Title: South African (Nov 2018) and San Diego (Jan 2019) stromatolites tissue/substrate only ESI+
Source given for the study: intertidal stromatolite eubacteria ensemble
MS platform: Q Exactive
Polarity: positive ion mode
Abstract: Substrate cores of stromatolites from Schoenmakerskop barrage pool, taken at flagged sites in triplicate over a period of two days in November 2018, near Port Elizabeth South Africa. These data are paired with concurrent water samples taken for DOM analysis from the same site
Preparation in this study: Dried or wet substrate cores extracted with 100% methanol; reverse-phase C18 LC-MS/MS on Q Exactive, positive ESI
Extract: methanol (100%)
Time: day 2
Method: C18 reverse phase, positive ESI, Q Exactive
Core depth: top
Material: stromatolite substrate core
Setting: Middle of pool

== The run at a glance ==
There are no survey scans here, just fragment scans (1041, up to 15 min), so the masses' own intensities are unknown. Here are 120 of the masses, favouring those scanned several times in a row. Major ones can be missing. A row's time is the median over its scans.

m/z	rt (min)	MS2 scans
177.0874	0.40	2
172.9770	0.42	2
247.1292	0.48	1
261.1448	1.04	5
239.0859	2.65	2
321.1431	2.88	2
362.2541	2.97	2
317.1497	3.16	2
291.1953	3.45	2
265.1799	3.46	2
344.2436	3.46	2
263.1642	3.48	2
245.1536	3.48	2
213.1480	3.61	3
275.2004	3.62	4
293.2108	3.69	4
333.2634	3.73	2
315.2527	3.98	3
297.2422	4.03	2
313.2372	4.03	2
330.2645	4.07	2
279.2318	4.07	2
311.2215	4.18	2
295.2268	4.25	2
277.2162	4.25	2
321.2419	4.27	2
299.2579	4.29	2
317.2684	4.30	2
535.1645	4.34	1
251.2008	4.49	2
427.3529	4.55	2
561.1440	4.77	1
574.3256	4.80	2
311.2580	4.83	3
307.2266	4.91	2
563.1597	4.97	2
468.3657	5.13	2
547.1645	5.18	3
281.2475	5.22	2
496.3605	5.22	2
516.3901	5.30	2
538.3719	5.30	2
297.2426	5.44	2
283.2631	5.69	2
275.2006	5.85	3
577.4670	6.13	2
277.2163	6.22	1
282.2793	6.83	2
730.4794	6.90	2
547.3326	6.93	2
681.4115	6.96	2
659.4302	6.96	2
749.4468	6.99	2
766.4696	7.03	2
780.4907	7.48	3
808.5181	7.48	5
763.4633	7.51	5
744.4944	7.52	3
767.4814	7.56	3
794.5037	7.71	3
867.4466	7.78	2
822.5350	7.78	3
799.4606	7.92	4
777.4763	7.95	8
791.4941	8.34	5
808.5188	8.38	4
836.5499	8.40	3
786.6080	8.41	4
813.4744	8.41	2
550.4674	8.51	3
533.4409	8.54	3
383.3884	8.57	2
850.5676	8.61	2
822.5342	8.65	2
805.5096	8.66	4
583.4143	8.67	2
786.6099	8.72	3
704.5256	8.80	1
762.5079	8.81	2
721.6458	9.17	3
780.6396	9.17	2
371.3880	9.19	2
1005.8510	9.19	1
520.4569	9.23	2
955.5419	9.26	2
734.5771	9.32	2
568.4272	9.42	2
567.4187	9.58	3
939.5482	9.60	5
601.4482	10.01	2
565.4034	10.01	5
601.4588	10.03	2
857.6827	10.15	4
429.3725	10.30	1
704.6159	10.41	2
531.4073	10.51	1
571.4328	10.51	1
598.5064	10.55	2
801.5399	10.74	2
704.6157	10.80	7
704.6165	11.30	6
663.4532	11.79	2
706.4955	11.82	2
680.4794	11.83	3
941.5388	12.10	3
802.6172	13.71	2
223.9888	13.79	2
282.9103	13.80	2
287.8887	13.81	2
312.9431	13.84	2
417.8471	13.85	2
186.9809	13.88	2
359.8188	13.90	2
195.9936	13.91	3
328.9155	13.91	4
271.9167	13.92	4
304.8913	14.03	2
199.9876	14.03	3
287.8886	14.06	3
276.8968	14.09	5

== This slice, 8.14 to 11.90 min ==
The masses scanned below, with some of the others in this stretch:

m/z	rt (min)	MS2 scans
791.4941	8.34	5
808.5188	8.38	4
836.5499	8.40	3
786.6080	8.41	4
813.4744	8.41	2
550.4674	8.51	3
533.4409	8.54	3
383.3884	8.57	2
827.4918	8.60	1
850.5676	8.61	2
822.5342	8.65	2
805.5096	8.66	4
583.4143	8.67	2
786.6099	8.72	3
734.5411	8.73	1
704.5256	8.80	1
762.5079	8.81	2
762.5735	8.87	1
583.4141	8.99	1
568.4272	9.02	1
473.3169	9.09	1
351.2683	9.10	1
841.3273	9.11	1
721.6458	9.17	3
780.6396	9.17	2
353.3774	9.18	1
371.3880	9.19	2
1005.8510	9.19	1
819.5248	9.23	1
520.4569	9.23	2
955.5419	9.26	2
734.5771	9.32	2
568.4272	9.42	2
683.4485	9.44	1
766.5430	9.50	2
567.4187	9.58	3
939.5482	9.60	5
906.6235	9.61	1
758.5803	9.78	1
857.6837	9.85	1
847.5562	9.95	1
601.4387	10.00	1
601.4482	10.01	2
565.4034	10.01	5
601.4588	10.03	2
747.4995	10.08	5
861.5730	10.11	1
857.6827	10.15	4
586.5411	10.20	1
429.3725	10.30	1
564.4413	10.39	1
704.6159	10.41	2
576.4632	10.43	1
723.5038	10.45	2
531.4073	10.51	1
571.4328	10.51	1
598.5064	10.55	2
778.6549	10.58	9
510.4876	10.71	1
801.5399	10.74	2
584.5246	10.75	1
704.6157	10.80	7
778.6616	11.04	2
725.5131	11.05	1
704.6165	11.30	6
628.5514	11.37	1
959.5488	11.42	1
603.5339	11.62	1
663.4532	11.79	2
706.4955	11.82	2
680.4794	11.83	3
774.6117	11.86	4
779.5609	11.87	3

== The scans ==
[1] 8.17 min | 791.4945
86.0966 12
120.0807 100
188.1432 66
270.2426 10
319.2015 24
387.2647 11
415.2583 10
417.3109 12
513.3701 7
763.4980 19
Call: Tentative composition C45H67N4O8+. Confidence 0.61.
Assigned peaks:
86.0966: C5H12N+
120.0807: C8H10N+
188.1432: C13H18N+
270.2426: C16H32NO2+
319.2015: C18H27N2O3+
387.2647: C23H35N2O3+
415.2583: C24H35N2O4+
417.3109: C25H41N2O3+
513.3701: C31H49N2O4+
763.4980: C44H67N4O7+ (CO lost)

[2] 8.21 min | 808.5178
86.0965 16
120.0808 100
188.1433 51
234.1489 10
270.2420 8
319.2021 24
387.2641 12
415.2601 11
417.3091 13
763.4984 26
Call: Tentative composition C45H70N5O8+. A better scan would help confirm this. Confidence 0.63.
Assigned peaks:
86.0965: C5H12N+
120.0808: C8H10N+
188.1433: C13H18N+
234.1489: C14H20NO2+
270.2420: C16H32NO2+
319.2021: C18H27N2O3+
387.2641: C23H35N2O3+
415.2601: C24H35N2O4+
763.4984: C44H67N4O7+ (CH3NO lost)

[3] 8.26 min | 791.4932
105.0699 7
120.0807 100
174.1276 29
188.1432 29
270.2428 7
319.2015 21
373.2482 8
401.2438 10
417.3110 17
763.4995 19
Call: Mass differences fit CO to 763.4995. Small ions: 174.1276 C12H16N+, 120.0807 C8H10N+, 105.0699 C8H9+. Possible markers: 120.0807 (phenylalanine immonium). Formula: undetermined. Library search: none.

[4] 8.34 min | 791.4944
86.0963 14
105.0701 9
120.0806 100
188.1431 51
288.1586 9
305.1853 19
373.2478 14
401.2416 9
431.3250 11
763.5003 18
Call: Tentative composition C45H67N4O8+. Confidence 0.58.
Assigned peaks:
86.0963: C5H12N+
105.0701: C8H9+
120.0806: C8H10N+
188.1431: C13H18N+
288.1586: C17H22NO3+
305.1853: C17H25N2O3+
373.2478: C22H33N2O3+
431.3250: C26H43N2O3+
763.5003: C44H67N4O7+ (CO lost)

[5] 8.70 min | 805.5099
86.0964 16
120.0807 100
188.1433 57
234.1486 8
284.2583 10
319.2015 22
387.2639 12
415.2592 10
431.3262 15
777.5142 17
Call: Tentative composition C46H69N4O8+. Confidence 0.64.
Assigned peaks:
86.0964: C5H12N+
120.0807: C8H10N+
188.1433: C13H18N+
234.1486: C14H20NO2+
284.2583: C17H34NO2+
319.2015: C18H27N2O3+
387.2639: C23H35N2O3+
415.2592: C24H35N2O4+
431.3262: C26H43N2O3+
777.5142: C45H69N4O7+ (CO lost)

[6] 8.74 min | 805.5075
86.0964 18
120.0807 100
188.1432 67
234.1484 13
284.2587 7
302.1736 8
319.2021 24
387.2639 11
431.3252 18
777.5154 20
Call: Tentative composition C46H69N4O8+. Confidence 0.64.
Assigned peaks:
86.0964: C5H12N+
120.0807: C8H10N+
188.1432: C13H18N+
234.1484: C14H20NO2+
284.2587: C17H34NO2+
319.2021: C18H27N2O3+
387.2639: C23H35N2O3+
431.3252: C26H43N2O3+
777.5154: C45H69N4O7+ (CO lost)

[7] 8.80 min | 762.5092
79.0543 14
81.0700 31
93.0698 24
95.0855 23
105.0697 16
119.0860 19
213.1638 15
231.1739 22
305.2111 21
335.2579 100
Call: Ion C43H73NO8P+, likely [M+H]+ of C43H72NO8P; structure open. A better scan would help confirm this. Confidence 0.87.
Assigned peaks:
79.0543: C6H7+
81.0700: C6H9+
93.0698: C7H9+
95.0855: C7H11+
105.0697: C8H9+
119.0860: C9H11+
213.1638: C16H21+
231.1739: C16H23O+
305.2111: C19H29O3+
335.2579: C21H35O3+

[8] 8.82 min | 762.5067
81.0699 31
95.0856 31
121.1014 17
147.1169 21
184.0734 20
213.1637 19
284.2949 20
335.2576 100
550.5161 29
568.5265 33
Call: Ion C43H73NO8P+, likely [M+H]+ of C43H72NO8P; structure open. Confidence 0.94. Class: Glycerophospholipids.
Assigned peaks:
81.0699: C6H9+
95.0856: C7H11+
121.1014: C9H13+
147.1169: C11H15+
184.0734: C5H15NO4P+
213.1637: C16H21+
284.2949: C18H38NO+
335.2576: C21H35O3+

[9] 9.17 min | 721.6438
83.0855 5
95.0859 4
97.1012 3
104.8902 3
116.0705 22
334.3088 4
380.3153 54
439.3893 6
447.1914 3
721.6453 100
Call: Small ions: 116.0705 C5H10NO2+, 97.1012 C7H13+, 95.0859 C7H11+, 83.0855 C6H11+. Candidate ion formulas, none certain: C44H85N2O5+ 0.42. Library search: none.

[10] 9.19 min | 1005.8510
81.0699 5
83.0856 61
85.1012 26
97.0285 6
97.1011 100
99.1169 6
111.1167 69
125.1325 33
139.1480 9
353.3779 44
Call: Tentative composition C58H117O12+. Another ion of the same compound would help confirm this. Confidence 0.62.
Assigned peaks:
81.0699: C6H9+
83.0856: C6H11+
85.1012: C6H13+
97.0285: C5H5O2+
97.1011: C7H13+
99.1169: C7H15+
111.1167: C8H15+
125.1325: C9H17+
139.1480: C10H19+
353.3779: C24H49O+

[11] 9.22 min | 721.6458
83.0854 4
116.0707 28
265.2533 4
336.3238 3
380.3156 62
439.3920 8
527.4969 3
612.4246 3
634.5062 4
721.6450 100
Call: Candidate ion formulas, none certain: C44H85N2O5+ 0.70. If C44H85N2O5+: assigned product ions: 380.3156 C23H42NO3+, 265.2533 C18H33O+, 116.0707 C5H10NO2+, 83.0854 C6H11+. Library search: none.

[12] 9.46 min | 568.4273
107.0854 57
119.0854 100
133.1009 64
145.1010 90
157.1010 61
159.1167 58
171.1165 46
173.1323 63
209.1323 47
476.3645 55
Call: Small ions: 173.1323 C13H17+, 171.1165 C13H15+, 159.1167 C12H15+, 157.1010 C12H13+, 145.1010 C11H13+, 133.1009 C10H13+, 119.0854 C9H11+, 107.0854 C8H11+. Candidate ion formulas, none certain: C36H59NO2P+ 0.17. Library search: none.

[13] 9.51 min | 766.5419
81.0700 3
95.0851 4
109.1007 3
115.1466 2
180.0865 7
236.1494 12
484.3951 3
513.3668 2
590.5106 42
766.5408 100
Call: Ion C41H77NNaO10+, likely [M+Na]+ of C41H77NO10; structure open. Another ion of the same compound would help confirm this. Confidence 0.78.
Assigned peaks:
81.0700: C6H9+
95.0851: C7H11+
109.1007: C8H13+
180.0865: C6H14NO5+
236.1494: C10H22NO5+
484.3951: C26H55NNaO5+
590.5106: C35H69NNaO4+
766.5408: precursor

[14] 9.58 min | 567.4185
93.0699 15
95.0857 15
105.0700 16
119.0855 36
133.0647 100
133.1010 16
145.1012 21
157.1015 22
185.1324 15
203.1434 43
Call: Ion C40H55O2+, likely [M+H]+ of C40H54O2; structure open. Confidence 0.93. Class: Prenol lipids.
Assigned peaks:
93.0699: C7H9+
95.0857: C7H11+
105.0700: C8H9+
119.0855: C9H11+
133.0647: C9H9O+
133.1010: C10H13+
145.1012: C11H13+
157.1015: C12H13+
185.1324: C14H17+
203.1434: C14H19O+
Possible structures for C40H54O2 [M+H]+ (probability):
3'-Hydroxyechinenone, CC(C=CC=C(C)C=CC1=C(C)CC(O)CC1(C)C)=CC=CC=C(C)C=CC=C(C)C=CC1=C(C)C(=O)CCC1(C)C (0.17)
4'-hydroxyechinenone, CC(C=CC=C(C)C=CC1=C(C)C(=O)CCC1(C)C)=CC=CC=C(C)C=CC=C(C)C=CC1=C(C)C(O)CCC1(C)C (0.10)
CC(C=CC=C(C)C=CC1=C(C)C(=O)CCC1(C)C)=CC=CC=C(C)C=CC=C(C)C=CC1=C(C)CCC(O)C1(C)C (0.04)
none of these (0.69)

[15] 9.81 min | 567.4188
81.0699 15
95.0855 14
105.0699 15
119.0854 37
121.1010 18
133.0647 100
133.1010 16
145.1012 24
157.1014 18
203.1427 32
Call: Ion C40H55O2+, likely [M+H]+ of C40H54O2; structure open. Confidence 0.92.
Assigned peaks:
81.0699: C6H9+
95.0855: C7H11+
105.0699: C8H9+
119.0854: C9H11+
121.1010: C9H13+
133.0647: C9H9O+
133.1010: C10H13+
145.1012: C11H13+
157.1014: C12H13+
203.1427: C14H19O+
Possible structures for C40H54O2 [M+H]+ (probability):
3'-Hydroxyechinenone, CC(C=CC=C(C)C=CC1=C(C)CC(O)CC1(C)C)=CC=CC=C(C)C=CC=C(C)C=CC1=C(C)C(=O)CCC1(C)C (0.17)
4'-hydroxyechinenone, CC(C=CC=C(C)C=CC1=C(C)C(=O)CCC1(C)C)=CC=CC=C(C)C=CC=C(C)C=CC1=C(C)C(O)CCC1(C)C (0.10)
CC(C=CC=C(C)C=CC1=C(C)C(=O)CCC1(C)C)=CC=CC=C(C)C=CC=C(C)C=CC1=C(C)CCC(O)C1(C)C (0.04)
none of these (0.69)

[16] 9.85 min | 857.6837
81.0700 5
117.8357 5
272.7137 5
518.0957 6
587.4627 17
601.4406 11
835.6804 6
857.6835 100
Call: Ion formula C51H94NaO8+; adduct and structure open. A better scan would help confirm this.

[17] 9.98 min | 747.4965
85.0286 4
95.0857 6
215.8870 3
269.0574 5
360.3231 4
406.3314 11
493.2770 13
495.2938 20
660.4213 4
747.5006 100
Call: Small ions: 95.0857 C7H11+, 85.0286 C4H5O2+. Formula: undetermined. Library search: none.

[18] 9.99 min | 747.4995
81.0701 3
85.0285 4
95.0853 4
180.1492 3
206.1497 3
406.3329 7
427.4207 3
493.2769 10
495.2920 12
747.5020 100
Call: Small ions: 95.0853 C7H11+, 85.0285 C4H5O2+, 81.0701 C6H9+. Formula: undetermined. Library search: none.

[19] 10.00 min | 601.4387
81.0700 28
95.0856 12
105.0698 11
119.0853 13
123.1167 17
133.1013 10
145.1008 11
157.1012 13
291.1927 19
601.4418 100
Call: Small ions: 157.1012 C12H13+, 145.1008 C11H13+, 133.1013 C10H13+, 123.1167 C9H15+, 119.0853 C9H11+, 105.0698 C8H9+, 95.0856 C7H11+, 81.0700 C6H9+. Formula: undetermined. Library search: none.

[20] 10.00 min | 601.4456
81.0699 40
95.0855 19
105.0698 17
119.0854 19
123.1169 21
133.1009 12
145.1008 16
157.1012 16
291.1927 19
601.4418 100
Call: Tentative composition C35H62NaO6+.
Assigned peaks:
81.0699: C6H9+
95.0855: C7H11+
105.0698: C8H9+
119.0854: C9H11+
123.1169: C9H15+
133.1009: C10H13+
145.1008: C11H13+
157.1012: C12H13+
291.1927: C16H28NaO3+
601.4418: precursor

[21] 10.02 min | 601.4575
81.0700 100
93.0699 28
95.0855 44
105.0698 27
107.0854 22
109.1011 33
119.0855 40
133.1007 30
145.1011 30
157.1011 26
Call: Small ions: 157.1011 C12H13+, 145.1011 C11H13+, 133.1007 C10H13+, 119.0855 C9H11+, 109.1011 C8H13+, 107.0854 C8H11+, 105.0698 C8H9+, 95.0855 C7H11+, 93.0699 C7H9+, 81.0700 C6H9+. Formula: undetermined. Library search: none.

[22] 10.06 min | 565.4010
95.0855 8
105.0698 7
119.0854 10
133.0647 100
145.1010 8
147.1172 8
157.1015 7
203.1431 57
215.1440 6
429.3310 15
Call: [M+H]+ of C40H52O2, probably Canthaxanthin (Euglenanone), CC(C=CC=C(C)C=CC1=C(C)C(=O)CCC1(C)C)=CC=CC=C(C)C=CC=C(C)C=CC1=C(C)C(=O)CCC1(C)C. Confidence 0.71. Class: Prenol lipids.
Assigned peaks:
95.0855: C7H11+
105.0698: C8H9+
119.0854: C9H11+
133.0647: C9H9O+
145.1010: C11H13+
147.1172: C11H15+
157.1015: C12H13+
203.1431: C14H19O+
Possible structures for C40H52O2 [M+H]+ (probability):
Canthaxanthin (Euglenanone), CC(C=CC=C(C)C=CC1=C(C)C(=O)CCC1(C)C)=CC=CC=C(C)C=CC=C(C)C=CC1=C(C)C(=O)CCC1(C)C (0.71)
CC(C=CC=C(C)C=CC1=CC(=O)C(C)CC1(C)C)=CC=CC=C(C)C=CC=C(C)C=CC1=C(C)C(=O)CCC1(C)C (0.05)
CC(C=CC=C(C)C=CC1=C(C)C(=O)CCC1(C)C)=CC=CC=C(C)C=CC=C(C)C=CC1C=C(C)C(=O)CC1(C)C (0.03)
none of these (0.21)

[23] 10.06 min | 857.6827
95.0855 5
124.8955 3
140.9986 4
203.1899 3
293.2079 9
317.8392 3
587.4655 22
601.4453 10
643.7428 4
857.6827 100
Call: Tentative composition C51H94NaO8+.
Assigned peaks:
95.0855: C7H11+
293.2079: C16H30NaO3+
601.4453: C35H62NaO6+
857.6827: precursor

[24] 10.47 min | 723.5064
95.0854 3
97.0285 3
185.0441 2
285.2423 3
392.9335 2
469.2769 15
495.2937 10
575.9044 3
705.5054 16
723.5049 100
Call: Small ions: 97.0285 C5H5O2+, 95.0854 C7H11+. Formula: undetermined. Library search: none.

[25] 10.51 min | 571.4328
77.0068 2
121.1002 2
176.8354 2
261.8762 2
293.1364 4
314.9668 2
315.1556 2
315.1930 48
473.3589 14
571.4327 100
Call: Tentative composition C34H60NaO5+. Confidence 0.73.
Assigned peaks:
121.1002: C9H13+
293.1364: C14H22NaO5+
315.1556: C17H24NaO4+
315.1930: C18H28NaO3+
473.3589: C28H50NaO4+ (C6H10O lost)
571.4327: precursor

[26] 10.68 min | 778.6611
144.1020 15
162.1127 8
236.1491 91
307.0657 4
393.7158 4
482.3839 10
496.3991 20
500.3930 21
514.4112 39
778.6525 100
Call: Small ions: 162.1127 C7H16NO3+, 144.1020 C7H14NO2+. Formula: undetermined. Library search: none.

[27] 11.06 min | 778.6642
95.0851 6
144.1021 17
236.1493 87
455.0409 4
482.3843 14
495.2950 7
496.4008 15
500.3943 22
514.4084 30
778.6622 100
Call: Small ions: 144.1021 C7H14NO2+, 95.0851 C7H11+. Formula: undetermined. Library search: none.

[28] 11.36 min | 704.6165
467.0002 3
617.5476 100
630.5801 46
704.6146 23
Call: Candidate ion formulas, none certain: C44H82NO5+ 0.18. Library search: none.

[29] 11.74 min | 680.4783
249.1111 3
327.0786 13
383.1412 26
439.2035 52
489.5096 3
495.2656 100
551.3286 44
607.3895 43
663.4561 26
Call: [M+NH4]+ of C42H63O4P, probably Tris(2,4-di-tert-butylphenyl)phosphate, CC(C)(C)c1ccc(OP(=O)(Oc2ccc(C(C)(C)C)cc2C(C)(C)C)Oc2ccc(C(C)(C)C)cc2C(C)(C)C)c(C(C)(C)C)c1. Confidence 0.84. Class: Organic phosphoric acids and derivatives.
Assigned peaks:
327.0786: C18H16O4P+
383.1412: C22H24O4P+
439.2035: C26H32O4P+
495.2656: C30H40O4P+
551.3286: C34H48O4P+
607.3895: C38H56O4P+ (C4H11N lost)
Possible structures for C42H63O4P [M+NH4]+ (probability):
Tris(2,4-di-tert-butylphenyl)phosphate, CC(C)(C)c1ccc(OP(=O)(Oc2ccc(C(C)(C)C)cc2C(C)(C)C)Oc2ccc(C(C)(C)C)cc2C(C)(C)C)c(C(C)(C)C)c1 (0.84)
none of these (0.16)

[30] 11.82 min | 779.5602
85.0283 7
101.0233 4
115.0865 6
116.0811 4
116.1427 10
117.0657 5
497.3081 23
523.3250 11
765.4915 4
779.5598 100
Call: Small ions: 117.0657 C4H9N2O2+, 116.1427 C7H18N+, 115.0865 C5H11N2O+, 101.0233 C4H5O3+, 85.0283 C4H5O2+. Formula: undetermined. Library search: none.

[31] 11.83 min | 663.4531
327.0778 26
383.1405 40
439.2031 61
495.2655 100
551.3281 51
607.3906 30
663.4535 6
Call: Appears at about the same time as scan 29, and together they fit one molecule, C42H63O4P, as [M+NH4]+ there and [M+H]+ here. Putatively Tris(2,4-di-tert-butylphenyl)phosphate (C42H63O4P, [M+H]+): C(C)(C)(C)c1ccc(OP(=O)(Oc2ccc(C(C)(C)C)cc2C(C)(C)C)Oc2ccc(C(C)(C)C)cc2C(C)(C)C)c(C(C)(C)C)c1. Compound class: Organic phosphoric acids and derivatives.
Assigned peaks:
383.1405: C22H24O4P+
439.2031: C26H32O4P+
495.2655: C30H40O4P+
551.3281: C34H48O4P+
607.3906: C38H56O4P+ (C4H8 lost)
663.4535: precursor

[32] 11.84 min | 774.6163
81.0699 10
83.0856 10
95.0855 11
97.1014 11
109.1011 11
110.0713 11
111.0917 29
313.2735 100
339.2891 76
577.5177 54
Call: Small ions: 111.0917 C6H11N2+, 110.0713 C5H8N3+, 109.1011 C8H13+, 97.1014 C7H13+, 95.0855 C7H11+, 83.0856 C6H11+, 81.0699 C6H9+. Formula: undetermined. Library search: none.

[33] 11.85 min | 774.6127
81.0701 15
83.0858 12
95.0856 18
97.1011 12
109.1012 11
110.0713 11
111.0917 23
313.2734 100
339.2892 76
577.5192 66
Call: Small ions: 111.0917 C6H11N2+, 110.0713 C5H8N3+, 109.1012 C8H13+, 97.1011 C7H13+, 95.0856 C7H11+, 83.0858 C6H11+, 81.0701 C6H9+. Formula: undetermined. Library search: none.

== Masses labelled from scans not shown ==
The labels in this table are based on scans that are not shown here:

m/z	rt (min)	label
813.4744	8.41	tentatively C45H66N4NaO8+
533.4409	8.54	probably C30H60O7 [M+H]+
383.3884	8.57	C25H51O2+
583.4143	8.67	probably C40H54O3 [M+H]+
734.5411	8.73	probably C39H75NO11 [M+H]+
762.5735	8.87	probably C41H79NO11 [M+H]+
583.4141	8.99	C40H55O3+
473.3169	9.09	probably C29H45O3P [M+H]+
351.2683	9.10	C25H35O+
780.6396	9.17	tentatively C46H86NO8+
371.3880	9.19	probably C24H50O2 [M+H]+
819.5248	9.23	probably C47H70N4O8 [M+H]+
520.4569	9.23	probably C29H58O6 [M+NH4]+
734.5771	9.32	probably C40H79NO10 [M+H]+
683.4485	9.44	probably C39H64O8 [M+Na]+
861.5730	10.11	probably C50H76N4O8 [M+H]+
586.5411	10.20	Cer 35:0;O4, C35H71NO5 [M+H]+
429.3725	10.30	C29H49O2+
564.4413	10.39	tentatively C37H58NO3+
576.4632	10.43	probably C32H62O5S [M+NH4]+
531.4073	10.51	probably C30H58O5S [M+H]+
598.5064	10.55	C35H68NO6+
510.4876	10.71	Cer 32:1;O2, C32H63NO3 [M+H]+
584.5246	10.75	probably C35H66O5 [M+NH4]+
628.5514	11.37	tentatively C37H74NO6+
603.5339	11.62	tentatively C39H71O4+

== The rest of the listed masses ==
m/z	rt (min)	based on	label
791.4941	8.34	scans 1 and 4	tentatively C45H67N4O8+
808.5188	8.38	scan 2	tentatively C45H70N5O8+
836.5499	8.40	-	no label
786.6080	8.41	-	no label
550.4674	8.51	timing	probably [M+NH4]+ of the molecule that gives 533.4409 (C30H60O7)
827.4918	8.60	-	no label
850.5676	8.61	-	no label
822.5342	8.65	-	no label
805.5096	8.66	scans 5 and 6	tentatively C46H69N4O8+
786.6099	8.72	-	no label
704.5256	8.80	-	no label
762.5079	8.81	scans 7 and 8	probably C43H72NO8P [M+H]+
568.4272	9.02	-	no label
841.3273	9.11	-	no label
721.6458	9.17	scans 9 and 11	no label
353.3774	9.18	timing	probably [M+H-H2O]+ of the molecule that gives 371.3880 (C24H50O2)
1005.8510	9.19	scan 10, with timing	probably [2M+H]+ of the molecule that gives 520.4569 (C29H58O6)
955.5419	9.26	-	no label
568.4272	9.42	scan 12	no label
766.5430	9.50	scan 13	probably C41H77NO10 [M+Na]+
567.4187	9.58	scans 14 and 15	probably C40H54O2 [M+H]+
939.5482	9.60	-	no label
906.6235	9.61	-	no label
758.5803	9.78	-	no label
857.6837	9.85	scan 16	probably C51H94NaO8+
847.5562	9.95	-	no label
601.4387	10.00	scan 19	no label
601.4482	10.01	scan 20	tentatively C35H62NaO6+
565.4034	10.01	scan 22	likely Canthaxanthin (Euglenanone), C40H52O2 [M+H]+
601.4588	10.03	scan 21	no label
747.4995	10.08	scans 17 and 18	no label
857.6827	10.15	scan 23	tentatively C51H94NaO8+
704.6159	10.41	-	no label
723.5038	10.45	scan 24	no label
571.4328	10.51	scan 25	tentatively C34H60NaO5+
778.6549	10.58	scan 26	no label
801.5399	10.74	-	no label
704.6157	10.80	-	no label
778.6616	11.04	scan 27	no label
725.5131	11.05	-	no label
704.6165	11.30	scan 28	no label
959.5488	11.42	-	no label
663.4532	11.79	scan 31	putatively Tris(2,4-di-tert-butylphenyl)phosphate, C42H63O4P [M+H]+, usually a lab contaminant
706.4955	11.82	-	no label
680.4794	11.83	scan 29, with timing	probably [M+NH4]+ of the molecule that gives 663.4532 (putatively Tris(2,4-di-tert-butylphenyl)phosphate), usually a lab contaminant
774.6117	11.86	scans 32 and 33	no label
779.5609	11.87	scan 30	no label

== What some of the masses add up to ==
- At 8.54 min, 2 masses probably come from one molecule, C30H60O7: 533.4409 [M+H]+ and 550.4674 [M+NH4]+.
- At 9.19 min, 2 masses probably come from one molecule, C24H50O2: 371.3880 [M+H]+ and 353.3774 [M+H-H2O]+.
- At 9.23 min, 2 masses probably come from one molecule, C29H58O6: 520.4569 [M+NH4]+ and 1005.8510 [2M+H]+.
- At 11.79 min, 2 masses probably come from one molecule, putatively Tris(2,4-di-tert-butylphenyl)phosphate (C42H63O4P), usually a lab contaminant: 663.4532 [M+H]+ and 680.4794 [M+NH4]+.